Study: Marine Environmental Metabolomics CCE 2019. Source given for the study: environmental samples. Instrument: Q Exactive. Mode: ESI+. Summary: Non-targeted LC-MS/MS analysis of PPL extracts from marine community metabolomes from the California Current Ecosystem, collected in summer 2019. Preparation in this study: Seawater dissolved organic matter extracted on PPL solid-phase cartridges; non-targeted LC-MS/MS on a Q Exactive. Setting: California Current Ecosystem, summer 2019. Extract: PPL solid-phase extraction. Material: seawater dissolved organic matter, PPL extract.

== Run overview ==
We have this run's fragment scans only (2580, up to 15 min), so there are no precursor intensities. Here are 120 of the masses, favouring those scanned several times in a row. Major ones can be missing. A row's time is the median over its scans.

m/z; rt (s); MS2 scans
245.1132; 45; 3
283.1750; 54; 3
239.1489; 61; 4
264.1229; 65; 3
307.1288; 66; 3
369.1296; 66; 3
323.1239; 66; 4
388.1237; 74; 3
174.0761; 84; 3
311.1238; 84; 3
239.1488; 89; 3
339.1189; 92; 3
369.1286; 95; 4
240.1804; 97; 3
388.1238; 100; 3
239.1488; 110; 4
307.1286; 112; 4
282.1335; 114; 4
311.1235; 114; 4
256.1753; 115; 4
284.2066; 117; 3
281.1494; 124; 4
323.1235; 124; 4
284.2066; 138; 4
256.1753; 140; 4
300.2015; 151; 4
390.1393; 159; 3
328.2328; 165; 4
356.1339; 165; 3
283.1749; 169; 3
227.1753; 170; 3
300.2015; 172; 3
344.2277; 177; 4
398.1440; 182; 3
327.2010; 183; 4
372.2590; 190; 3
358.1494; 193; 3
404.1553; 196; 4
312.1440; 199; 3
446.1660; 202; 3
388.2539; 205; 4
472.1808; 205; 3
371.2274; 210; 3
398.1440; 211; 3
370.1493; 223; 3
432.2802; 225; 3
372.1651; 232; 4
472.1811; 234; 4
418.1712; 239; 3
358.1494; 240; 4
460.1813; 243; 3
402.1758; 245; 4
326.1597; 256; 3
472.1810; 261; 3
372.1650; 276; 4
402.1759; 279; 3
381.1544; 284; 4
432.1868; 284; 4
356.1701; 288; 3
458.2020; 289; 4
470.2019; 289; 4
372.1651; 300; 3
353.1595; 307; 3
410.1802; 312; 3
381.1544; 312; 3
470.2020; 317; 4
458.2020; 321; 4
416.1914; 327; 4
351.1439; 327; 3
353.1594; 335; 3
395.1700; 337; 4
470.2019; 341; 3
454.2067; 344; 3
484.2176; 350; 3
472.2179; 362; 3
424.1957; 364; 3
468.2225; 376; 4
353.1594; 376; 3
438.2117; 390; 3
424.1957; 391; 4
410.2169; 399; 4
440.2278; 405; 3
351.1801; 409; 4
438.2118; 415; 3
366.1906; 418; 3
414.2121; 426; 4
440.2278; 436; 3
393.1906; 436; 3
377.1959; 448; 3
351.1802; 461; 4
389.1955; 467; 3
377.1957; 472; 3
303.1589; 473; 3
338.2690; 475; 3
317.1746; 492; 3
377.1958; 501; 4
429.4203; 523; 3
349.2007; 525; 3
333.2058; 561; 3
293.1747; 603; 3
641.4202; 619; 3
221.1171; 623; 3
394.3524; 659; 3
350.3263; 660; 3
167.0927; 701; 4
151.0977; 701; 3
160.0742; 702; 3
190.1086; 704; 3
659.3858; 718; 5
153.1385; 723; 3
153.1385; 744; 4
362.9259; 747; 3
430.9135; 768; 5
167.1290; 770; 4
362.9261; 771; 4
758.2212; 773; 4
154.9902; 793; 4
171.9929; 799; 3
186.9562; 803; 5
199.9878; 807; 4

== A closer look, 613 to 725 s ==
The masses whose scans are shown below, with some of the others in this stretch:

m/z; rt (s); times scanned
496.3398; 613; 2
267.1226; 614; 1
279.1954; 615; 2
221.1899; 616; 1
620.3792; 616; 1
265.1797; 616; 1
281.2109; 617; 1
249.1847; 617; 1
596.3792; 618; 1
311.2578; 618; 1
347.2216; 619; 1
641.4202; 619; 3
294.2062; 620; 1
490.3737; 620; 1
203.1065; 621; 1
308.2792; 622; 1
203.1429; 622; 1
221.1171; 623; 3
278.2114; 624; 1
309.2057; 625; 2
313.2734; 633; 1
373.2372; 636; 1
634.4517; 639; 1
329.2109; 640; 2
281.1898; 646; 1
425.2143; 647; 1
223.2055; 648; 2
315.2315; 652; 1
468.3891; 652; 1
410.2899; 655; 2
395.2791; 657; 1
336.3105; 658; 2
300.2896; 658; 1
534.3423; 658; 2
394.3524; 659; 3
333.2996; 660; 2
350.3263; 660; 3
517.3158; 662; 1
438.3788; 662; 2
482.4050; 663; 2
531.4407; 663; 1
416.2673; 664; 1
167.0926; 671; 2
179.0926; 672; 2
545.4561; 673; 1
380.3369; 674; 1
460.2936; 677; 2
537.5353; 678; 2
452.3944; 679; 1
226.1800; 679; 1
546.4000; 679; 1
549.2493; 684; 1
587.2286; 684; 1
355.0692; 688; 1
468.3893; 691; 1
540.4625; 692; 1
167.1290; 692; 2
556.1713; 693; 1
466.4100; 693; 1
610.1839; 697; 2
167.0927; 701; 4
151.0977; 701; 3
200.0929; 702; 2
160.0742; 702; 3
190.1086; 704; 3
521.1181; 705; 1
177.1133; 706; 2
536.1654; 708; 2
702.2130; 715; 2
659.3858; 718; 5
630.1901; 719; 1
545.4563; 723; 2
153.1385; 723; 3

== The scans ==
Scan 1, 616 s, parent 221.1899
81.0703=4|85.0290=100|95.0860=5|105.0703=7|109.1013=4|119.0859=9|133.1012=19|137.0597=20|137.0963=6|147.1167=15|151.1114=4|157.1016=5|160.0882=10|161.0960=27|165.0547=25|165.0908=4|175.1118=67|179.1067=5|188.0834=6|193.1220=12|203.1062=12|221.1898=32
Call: Likely formula C15H24O ([M+H]+, ion C15H25O+). Some main peaks are unassigned, so the spectrum may be mixed.

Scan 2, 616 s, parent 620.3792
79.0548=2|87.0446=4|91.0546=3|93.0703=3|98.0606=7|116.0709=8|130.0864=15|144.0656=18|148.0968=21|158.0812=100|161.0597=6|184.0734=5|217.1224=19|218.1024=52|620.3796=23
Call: Candidate ion formulas, none certain: C34H54NO9+, score 0.80. If C34H54NO9+: peaks explained: 218.1024 C9H16NO5+, 217.1224 C14H17O2+, 161.0597 C10H9O2+, 158.0812 C7H12NO3+.

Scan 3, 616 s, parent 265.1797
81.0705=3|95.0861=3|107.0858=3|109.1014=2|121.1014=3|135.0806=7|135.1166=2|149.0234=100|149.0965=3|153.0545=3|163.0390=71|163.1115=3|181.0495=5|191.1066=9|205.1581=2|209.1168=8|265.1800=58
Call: Composition C16H25O3+; not identified further. Some main peaks are unassigned, so the spectrum may be mixed.

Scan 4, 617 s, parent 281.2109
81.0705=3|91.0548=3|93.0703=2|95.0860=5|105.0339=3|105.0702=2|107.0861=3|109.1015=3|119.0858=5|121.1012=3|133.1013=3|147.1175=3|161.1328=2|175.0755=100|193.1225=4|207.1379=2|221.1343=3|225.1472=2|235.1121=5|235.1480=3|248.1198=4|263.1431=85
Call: Tentative composition C17H29O3+. A better scan would help confirm this. Some main peaks are unassigned, so the spectrum may be mixed.

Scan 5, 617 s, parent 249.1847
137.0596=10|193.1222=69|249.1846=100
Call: Likely 3',5'-Bis(tert-butyl)-4'-hydroxyacetophenone, CC(=O)c1cc(C(C)(C)C)c(O)c(C(C)(C)C)c1 (C16H24O2, [M+H]+).
Peak formulas, by exact mass:
137.0596 = C8H9O2+
193.1222 = C12H17O2+ (piece *c1cc(C(C)=O)cc(C(C)(C)C)c1O)
249.1846 = C16H25O2+ (precursor)
Candidates for C16H24O2 [M+H]+, with the chance of each:
3',5'-Bis(tert-butyl)-4'-hydroxyacetophenone, CC(=O)c1cc(C(C)(C)C)c(O)c(C(C)(C)C)c1 (0.86)
1-(3,5-dibutyl-4-hydroxyphenyl)ethanone, CCCCc1cc(C(C)=O)cc(CCCC)c1O (0.04)
something else (0.10)

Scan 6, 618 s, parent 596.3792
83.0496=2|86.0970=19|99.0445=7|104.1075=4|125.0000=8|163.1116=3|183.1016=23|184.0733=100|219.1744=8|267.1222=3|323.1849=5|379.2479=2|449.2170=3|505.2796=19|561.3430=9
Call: Fragments with one fitting formula: 99.0445 C5H7O2+, 86.0970 C5H12N+.

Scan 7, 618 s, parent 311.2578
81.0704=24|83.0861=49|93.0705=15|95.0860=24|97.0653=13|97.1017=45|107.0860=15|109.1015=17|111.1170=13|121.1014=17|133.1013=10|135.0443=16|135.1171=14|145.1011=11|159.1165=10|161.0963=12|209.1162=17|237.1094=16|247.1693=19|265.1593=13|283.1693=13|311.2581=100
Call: Composition C19H35O3+; not identified further.
Peak formulas, by exact mass:
81.0704 = C6H9+
83.0861 = C6H11+
93.0705 = C7H9+
95.0860 = C7H11+
97.0653 = C6H9O+
97.1017 = C7H13+
107.0860 = C8H11+
109.1015 = C8H13+
111.1170 = C8H15+
121.1014 = C9H13+
133.1013 = C10H13+
135.1171 = C10H15+
145.1011 = C11H13+
159.1165 = C12H15+
161.0963 = C11H13O+
311.2581 = C19H35O3+ (precursor)

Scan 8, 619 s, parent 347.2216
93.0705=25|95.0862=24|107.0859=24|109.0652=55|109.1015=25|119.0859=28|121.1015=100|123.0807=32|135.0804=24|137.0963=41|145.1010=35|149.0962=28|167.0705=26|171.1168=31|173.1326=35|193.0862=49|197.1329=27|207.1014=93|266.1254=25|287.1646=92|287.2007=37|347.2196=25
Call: Likely formula C21H30O4 ([M+H]+, ion C21H31O4+).
Peak formulas, by exact mass:
93.0705 = C7H9+
95.0862 = C7H11+
107.0859 = C8H11+
109.0652 = C7H9O+
109.1015 = C8H13+
119.0859 = C9H11+
121.1015 = C9H13+
123.0807 = C8H11O+
135.0804 = C9H11O+
137.0963 = C9H13O+
145.1010 = C11H13+
149.0962 = C10H13O+
167.0705 = C9H11O3+
171.1168 = C13H15+
173.1326 = C13H17+
193.0862 = C11H13O3+
197.1329 = C15H17+
207.1014 = C12H15O3+
287.1646 = C18H23O3+
287.2007 = C19H27O2+
347.2196 = C21H31O4+ (precursor)

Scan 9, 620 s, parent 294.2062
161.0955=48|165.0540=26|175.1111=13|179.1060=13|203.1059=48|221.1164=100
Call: Composition C17H28NO3+; not identified further. A better scan would help confirm this.

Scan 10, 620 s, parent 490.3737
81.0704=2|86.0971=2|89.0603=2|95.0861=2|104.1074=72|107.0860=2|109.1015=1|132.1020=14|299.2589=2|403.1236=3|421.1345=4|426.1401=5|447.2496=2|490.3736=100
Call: Likely LDGCC 16:0, CCCCCCCCCCCCCCCC(=O)OCC(O)COC(OCC[N+](C)(C)C)C(=O)[O-] or a close isomer (C26H51NO7, [M+H]+).
Peak formulas, by exact mass:
104.1074 = C5H14NO+
132.1020 = C6H14NO2+
490.3736 = C26H52NO7+ (precursor)

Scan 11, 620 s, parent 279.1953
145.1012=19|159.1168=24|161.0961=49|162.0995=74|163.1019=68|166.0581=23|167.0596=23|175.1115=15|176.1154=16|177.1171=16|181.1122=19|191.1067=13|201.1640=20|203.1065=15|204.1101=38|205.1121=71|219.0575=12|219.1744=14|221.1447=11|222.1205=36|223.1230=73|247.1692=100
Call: Composition C17H27O3+; not identified further. A better scan would help confirm this. Some main peaks are unassigned, so the spectrum may be mixed.

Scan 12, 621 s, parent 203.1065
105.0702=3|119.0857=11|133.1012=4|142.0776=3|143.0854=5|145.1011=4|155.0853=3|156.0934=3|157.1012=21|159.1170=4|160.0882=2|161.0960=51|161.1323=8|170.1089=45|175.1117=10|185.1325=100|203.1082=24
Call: Composition C13H15O2+; not identified further.

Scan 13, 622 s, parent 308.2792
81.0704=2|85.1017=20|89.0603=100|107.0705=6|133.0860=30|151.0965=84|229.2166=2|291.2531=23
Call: Tentatively 2-[2-(2-decoxyethoxy)ethoxy]ethanol, CCCCCCCCCCOCCOCCOCCO or a related isomer (C16H34O4, [M+NH4]+). Class: Organooxygen compounds.
Peak formulas, by exact mass:
85.1017 = C6H13+
107.0705 = C4H11O3+
151.0965 = C6H15O4+
291.2531 = C16H35O4+

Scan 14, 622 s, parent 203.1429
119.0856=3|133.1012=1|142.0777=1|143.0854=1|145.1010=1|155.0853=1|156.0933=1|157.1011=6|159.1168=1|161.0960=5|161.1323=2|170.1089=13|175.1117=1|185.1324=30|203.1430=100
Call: Likely formula C14H18O ([M+H]+, ion C14H19O+).
Peak formulas, by exact mass:
119.0856 = C9H11+
143.0854 = C11H11+
157.1011 = C12H13+
159.1168 = C12H15+
161.0960 = C11H13O+
161.1323 = C12H17+
170.1089 = C13H14+•
185.1324 = C14H17+
203.1430 = C14H19O+ (precursor)

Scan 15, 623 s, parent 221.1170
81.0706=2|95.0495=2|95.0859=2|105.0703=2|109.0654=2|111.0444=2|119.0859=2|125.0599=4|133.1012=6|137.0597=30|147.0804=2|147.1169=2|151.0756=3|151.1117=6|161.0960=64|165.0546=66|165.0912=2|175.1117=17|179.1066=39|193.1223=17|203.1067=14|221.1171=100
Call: Likely formula C13H16O3 ([M+H]+, ion C13H17O3+).
Peak formulas, by exact mass:
125.0599 = C7H9O2+
133.1012 = C10H13+
137.0597 = C8H9O2+
151.0756 = C9H11O2+
151.1117 = C10H15O+
161.0960 = C11H13O+
165.0546 = C9H9O3+
175.1117 = C12H15O+
179.1066 = C11H15O2+
193.1223 = C12H17O2+
203.1067 = C13H15O2+
221.1171 = C13H17O3+ (precursor)
Candidates for C13H16O3 [M+H]+, with the chance of each:
CC(=O)C=CC12OC1(C)C=CC(=O)C2(C)C (0.29)
7-tert-butyl-1-oxaspiro[4.5]deca-6,9-diene-2,8-dione, CC(C)(C)C1=CC2(C=CC1=O)CCC(=O)O2 (0.05)
something else (0.66)

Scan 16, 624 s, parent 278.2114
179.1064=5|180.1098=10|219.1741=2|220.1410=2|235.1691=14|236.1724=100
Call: Tentative composition C17H28NO2+. A better scan would help confirm this. Some main peaks are unassigned, so the spectrum may be mixed.

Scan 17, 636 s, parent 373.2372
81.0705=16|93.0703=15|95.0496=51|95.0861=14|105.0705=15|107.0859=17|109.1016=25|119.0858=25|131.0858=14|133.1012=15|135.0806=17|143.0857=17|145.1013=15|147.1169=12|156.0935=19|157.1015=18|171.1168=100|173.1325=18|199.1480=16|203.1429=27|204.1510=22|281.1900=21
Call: Composition C23H33O4+; not identified further.
Peak formulas, by exact mass:
81.0705 = C6H9+
93.0703 = C7H9+
95.0496 = C6H7O+
95.0861 = C7H11+
105.0705 = C8H9+
107.0859 = C8H11+
109.1016 = C8H13+
119.0858 = C9H11+
131.0858 = C10H11+
133.1012 = C10H13+
135.0806 = C9H11O+
143.0857 = C11H11+
145.1013 = C11H13+
147.1169 = C11H15+
156.0935 = C12H12+•
157.1015 = C12H13+
171.1168 = C13H15+
173.1325 = C13H17+
199.1480 = C15H19+
203.1429 = C14H19O+
204.1510 = C14H20O+•
281.1900 = C20H25O+

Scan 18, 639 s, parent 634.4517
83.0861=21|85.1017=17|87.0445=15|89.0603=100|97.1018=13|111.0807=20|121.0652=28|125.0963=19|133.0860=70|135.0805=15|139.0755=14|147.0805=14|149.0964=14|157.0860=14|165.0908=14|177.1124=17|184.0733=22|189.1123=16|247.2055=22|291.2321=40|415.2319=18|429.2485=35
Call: Composition C33H64NO10+; not identified further.
Peak formulas, by exact mass:
83.0861 = C6H11+
85.1017 = C6H13+
87.0445 = C4H7O2+
89.0603 = C4H9O2+
97.1018 = C7H13+
111.0807 = C7H11O+
121.0652 = C8H9O+
125.0963 = C8H13O+
133.0860 = C6H13O3+
135.0805 = C9H11O+
139.0755 = C8H11O2+
147.0805 = C10H11O+
149.0964 = C10H13O+
157.0860 = C8H13O3+
165.0908 = C10H13O2+
177.1124 = C8H17O4+
189.1123 = C9H17O4+
247.2055 = C17H27O+
291.2321 = C19H31O2+

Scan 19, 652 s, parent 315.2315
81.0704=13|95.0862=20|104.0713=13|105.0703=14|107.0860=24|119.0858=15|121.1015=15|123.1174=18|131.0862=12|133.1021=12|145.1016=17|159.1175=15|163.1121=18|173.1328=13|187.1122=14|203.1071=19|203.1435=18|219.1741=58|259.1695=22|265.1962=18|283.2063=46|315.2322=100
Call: Composition C21H31O2+; not identified further.
Peak formulas, by exact mass:
81.0704 = C6H9+
95.0862 = C7H11+
105.0703 = C8H9+
107.0860 = C8H11+
119.0858 = C9H11+
121.1015 = C9H13+
123.1174 = C9H15+
131.0862 = C10H11+
133.1021 = C10H13+
145.1016 = C11H13+
159.1175 = C12H15+
163.1121 = C11H15O+
173.1328 = C13H17+
187.1122 = C13H15O+
203.1071 = C13H15O2+
203.1435 = C14H19O+
219.1741 = C15H23O+
259.1695 = C17H23O2+
265.1962 = C20H25+
283.2063 = C20H27O+
315.2322 = C21H31O2+ (precursor)

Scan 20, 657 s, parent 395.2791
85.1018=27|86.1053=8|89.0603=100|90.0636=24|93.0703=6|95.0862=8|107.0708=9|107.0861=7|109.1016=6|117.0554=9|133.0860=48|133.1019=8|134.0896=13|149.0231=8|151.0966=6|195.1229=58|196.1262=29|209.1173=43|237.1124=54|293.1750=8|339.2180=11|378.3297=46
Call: Likely formula C23H38O5 ([M+H]+, ion C23H39O5+).
Peak formulas, by exact mass:
85.1018 = C6H13+
93.0703 = C7H9+
95.0862 = C7H11+
107.0708 = C4H11O3+
107.0861 = C8H11+
109.1016 = C8H13+
117.0554 = C5H9O3+
133.1019 = C10H13+
149.0231 = C8H5O3+
151.0966 = C6H15O4+
195.1229 = C8H19O5+
196.1262 = C15H16+•
209.1173 = C12H17O3+
237.1124 = C13H17O4+
293.1750 = C17H25O4+
339.2180 = C19H31O5+

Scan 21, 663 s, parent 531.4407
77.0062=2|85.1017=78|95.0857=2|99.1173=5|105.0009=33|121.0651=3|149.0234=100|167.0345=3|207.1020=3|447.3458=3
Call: Composition C34H59O4+; not identified further. Class: Benzene and substituted derivatives.
Peak formulas, by exact mass:
85.1017 = C6H13+
99.1173 = C7H15+
149.0234 = C8H5O3+

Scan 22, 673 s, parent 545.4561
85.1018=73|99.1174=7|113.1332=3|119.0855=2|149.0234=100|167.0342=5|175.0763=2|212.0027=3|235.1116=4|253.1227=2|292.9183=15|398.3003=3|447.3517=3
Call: Composition C35H61O4+; not identified further. Class: Benzene and substituted derivatives.
Peak formulas, by exact mass:
85.1018 = C6H13+
99.1174 = C7H15+
149.0234 = C8H5O3+
167.0342 = C8H7O4+

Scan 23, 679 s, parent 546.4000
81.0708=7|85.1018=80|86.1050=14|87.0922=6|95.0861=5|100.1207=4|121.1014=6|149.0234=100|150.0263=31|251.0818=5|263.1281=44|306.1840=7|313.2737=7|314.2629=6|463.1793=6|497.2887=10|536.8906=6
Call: Tentative composition C29H56NO8+.
Peak formulas, by exact mass:
81.0708 = C6H9+
85.1018 = C6H13+
95.0861 = C7H11+
121.1014 = C9H13+
149.0234 = C8H5O3+
263.1281 = C15H19O4+

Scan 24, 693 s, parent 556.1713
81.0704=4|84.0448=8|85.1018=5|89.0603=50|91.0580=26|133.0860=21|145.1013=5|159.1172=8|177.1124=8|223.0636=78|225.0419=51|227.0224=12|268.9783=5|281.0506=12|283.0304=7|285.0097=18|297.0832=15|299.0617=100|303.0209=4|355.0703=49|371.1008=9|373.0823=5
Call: Fragments with one fitting formula: 159.1172 C12H15+, 145.1013 C11H13+, 133.0860 C6H13O3+, 89.0603 C4H9O2+, 85.1018 C6H13+, 84.0448 C4H6NO+. Commonly read as 133.0860 (polyethylene glycol unit), 89.0603 (polyethylene glycol unit), though other structures fit.

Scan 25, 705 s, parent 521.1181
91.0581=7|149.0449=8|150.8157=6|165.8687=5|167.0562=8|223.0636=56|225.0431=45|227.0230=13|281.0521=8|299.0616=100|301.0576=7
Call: Reads as siloxane background ion.

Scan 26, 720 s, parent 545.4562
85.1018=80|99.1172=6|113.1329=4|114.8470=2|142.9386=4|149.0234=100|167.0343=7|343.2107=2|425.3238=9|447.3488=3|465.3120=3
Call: Composition C35H61O4+; not identified further. Class: Benzene and substituted derivatives.
Peak formulas, by exact mass:
85.1018 = C6H13+
99.1172 = C7H15+
149.0234 = C8H5O3+
167.0343 = C8H7O4+

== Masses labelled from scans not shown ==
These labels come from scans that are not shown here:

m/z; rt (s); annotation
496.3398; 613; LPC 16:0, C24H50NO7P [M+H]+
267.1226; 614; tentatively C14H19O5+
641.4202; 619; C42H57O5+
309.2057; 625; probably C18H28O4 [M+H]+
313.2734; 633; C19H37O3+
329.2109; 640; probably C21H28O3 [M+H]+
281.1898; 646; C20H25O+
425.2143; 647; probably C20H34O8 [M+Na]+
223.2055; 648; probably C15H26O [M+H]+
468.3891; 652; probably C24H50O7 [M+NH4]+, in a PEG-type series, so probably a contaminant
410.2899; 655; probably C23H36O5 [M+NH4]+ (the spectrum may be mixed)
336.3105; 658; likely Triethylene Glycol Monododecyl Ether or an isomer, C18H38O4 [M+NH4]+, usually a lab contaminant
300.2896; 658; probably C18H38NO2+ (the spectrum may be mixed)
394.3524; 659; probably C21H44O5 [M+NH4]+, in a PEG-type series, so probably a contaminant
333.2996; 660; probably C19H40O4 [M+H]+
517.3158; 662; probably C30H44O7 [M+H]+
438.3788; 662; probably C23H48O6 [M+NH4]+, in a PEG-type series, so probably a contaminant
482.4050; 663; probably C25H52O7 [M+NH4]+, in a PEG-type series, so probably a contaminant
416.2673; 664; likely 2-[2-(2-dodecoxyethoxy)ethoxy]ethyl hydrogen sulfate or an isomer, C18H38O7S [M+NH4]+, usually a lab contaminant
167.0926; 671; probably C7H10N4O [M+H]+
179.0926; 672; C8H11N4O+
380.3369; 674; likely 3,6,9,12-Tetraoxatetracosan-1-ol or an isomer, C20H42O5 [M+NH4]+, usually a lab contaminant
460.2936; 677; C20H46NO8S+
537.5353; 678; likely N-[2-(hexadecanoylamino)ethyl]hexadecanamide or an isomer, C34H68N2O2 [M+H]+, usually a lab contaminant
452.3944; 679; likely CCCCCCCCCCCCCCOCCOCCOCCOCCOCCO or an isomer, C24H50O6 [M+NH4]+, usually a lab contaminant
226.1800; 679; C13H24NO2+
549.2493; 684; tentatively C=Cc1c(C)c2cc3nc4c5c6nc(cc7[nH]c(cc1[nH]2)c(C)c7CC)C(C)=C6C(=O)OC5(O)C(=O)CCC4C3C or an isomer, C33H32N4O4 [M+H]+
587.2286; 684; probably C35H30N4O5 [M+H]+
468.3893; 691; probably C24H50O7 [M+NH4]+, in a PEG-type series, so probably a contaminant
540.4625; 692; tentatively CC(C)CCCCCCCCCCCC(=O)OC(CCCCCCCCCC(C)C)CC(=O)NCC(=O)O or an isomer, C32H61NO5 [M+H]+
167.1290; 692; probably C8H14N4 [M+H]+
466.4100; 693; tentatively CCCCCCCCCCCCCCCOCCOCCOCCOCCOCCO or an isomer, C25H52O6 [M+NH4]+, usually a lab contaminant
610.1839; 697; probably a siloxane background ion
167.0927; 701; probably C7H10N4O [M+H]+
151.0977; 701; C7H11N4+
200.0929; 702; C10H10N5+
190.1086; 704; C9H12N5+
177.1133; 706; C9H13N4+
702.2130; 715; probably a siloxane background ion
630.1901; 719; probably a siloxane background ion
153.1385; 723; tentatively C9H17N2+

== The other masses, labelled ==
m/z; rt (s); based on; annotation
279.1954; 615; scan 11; probably C17H27O3+ (the spectrum may be mixed)
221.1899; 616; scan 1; probably C15H24O [M+H]+ (the spectrum may be mixed)
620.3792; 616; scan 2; unknown
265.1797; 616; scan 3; probably C16H25O3+ (the spectrum may be mixed)
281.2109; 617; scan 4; tentatively C17H29O3+ (the spectrum may be mixed)
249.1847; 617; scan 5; likely 3',5'-Bis(tert-butyl)-4'-hydroxyacetophenone, C16H24O2 [M+H]+, usually a lab contaminant
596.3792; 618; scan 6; unknown
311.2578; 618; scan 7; C19H35O3+
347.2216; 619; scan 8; probably C21H30O4 [M+H]+
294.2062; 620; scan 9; probably C17H28NO3+
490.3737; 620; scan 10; likely LDGCC 16:0 or an isomer, C26H51NO7 [M+H]+
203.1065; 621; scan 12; probably C13H15O2+
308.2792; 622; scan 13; tentatively 2-[2-(2-decoxyethoxy)ethoxy]ethanol or an isomer, C16H34O4 [M+NH4]+, usually a lab contaminant
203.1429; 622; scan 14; probably C14H18O [M+H]+
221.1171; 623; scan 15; probably C13H16O3 [M+H]+
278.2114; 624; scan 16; tentatively C17H28NO2+ (the spectrum may be mixed)
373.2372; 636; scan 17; C23H33O4+
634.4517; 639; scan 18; C33H64NO10+
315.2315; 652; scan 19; C21H31O2+
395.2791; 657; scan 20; probably C23H38O5 [M+H]+
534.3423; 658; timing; probably [M+NH4]+ of the molecule that gives 517.3158 (C30H44O7)
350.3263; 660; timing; probably [M+NH4]+ of the molecule that gives 333.2996 (C19H40O4)
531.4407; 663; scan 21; C34H59O4+
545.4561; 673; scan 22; C35H61O4+
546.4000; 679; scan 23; tentatively C29H56NO8+
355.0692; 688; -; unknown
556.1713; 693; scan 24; unknown
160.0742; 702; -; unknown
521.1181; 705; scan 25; probably a siloxane background ion
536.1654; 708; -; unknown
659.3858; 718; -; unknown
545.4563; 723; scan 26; C35H61O4+

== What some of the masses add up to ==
- At 660 s, 2 masses probably come from one molecule, C19H40O4: 333.2996 [M+H]+ and 350.3263 [M+NH4]+.
- At 662 s, 2 masses probably come from one molecule, C30H44O7: 517.3158 [M+H]+ and 534.3423 [M+NH4]+.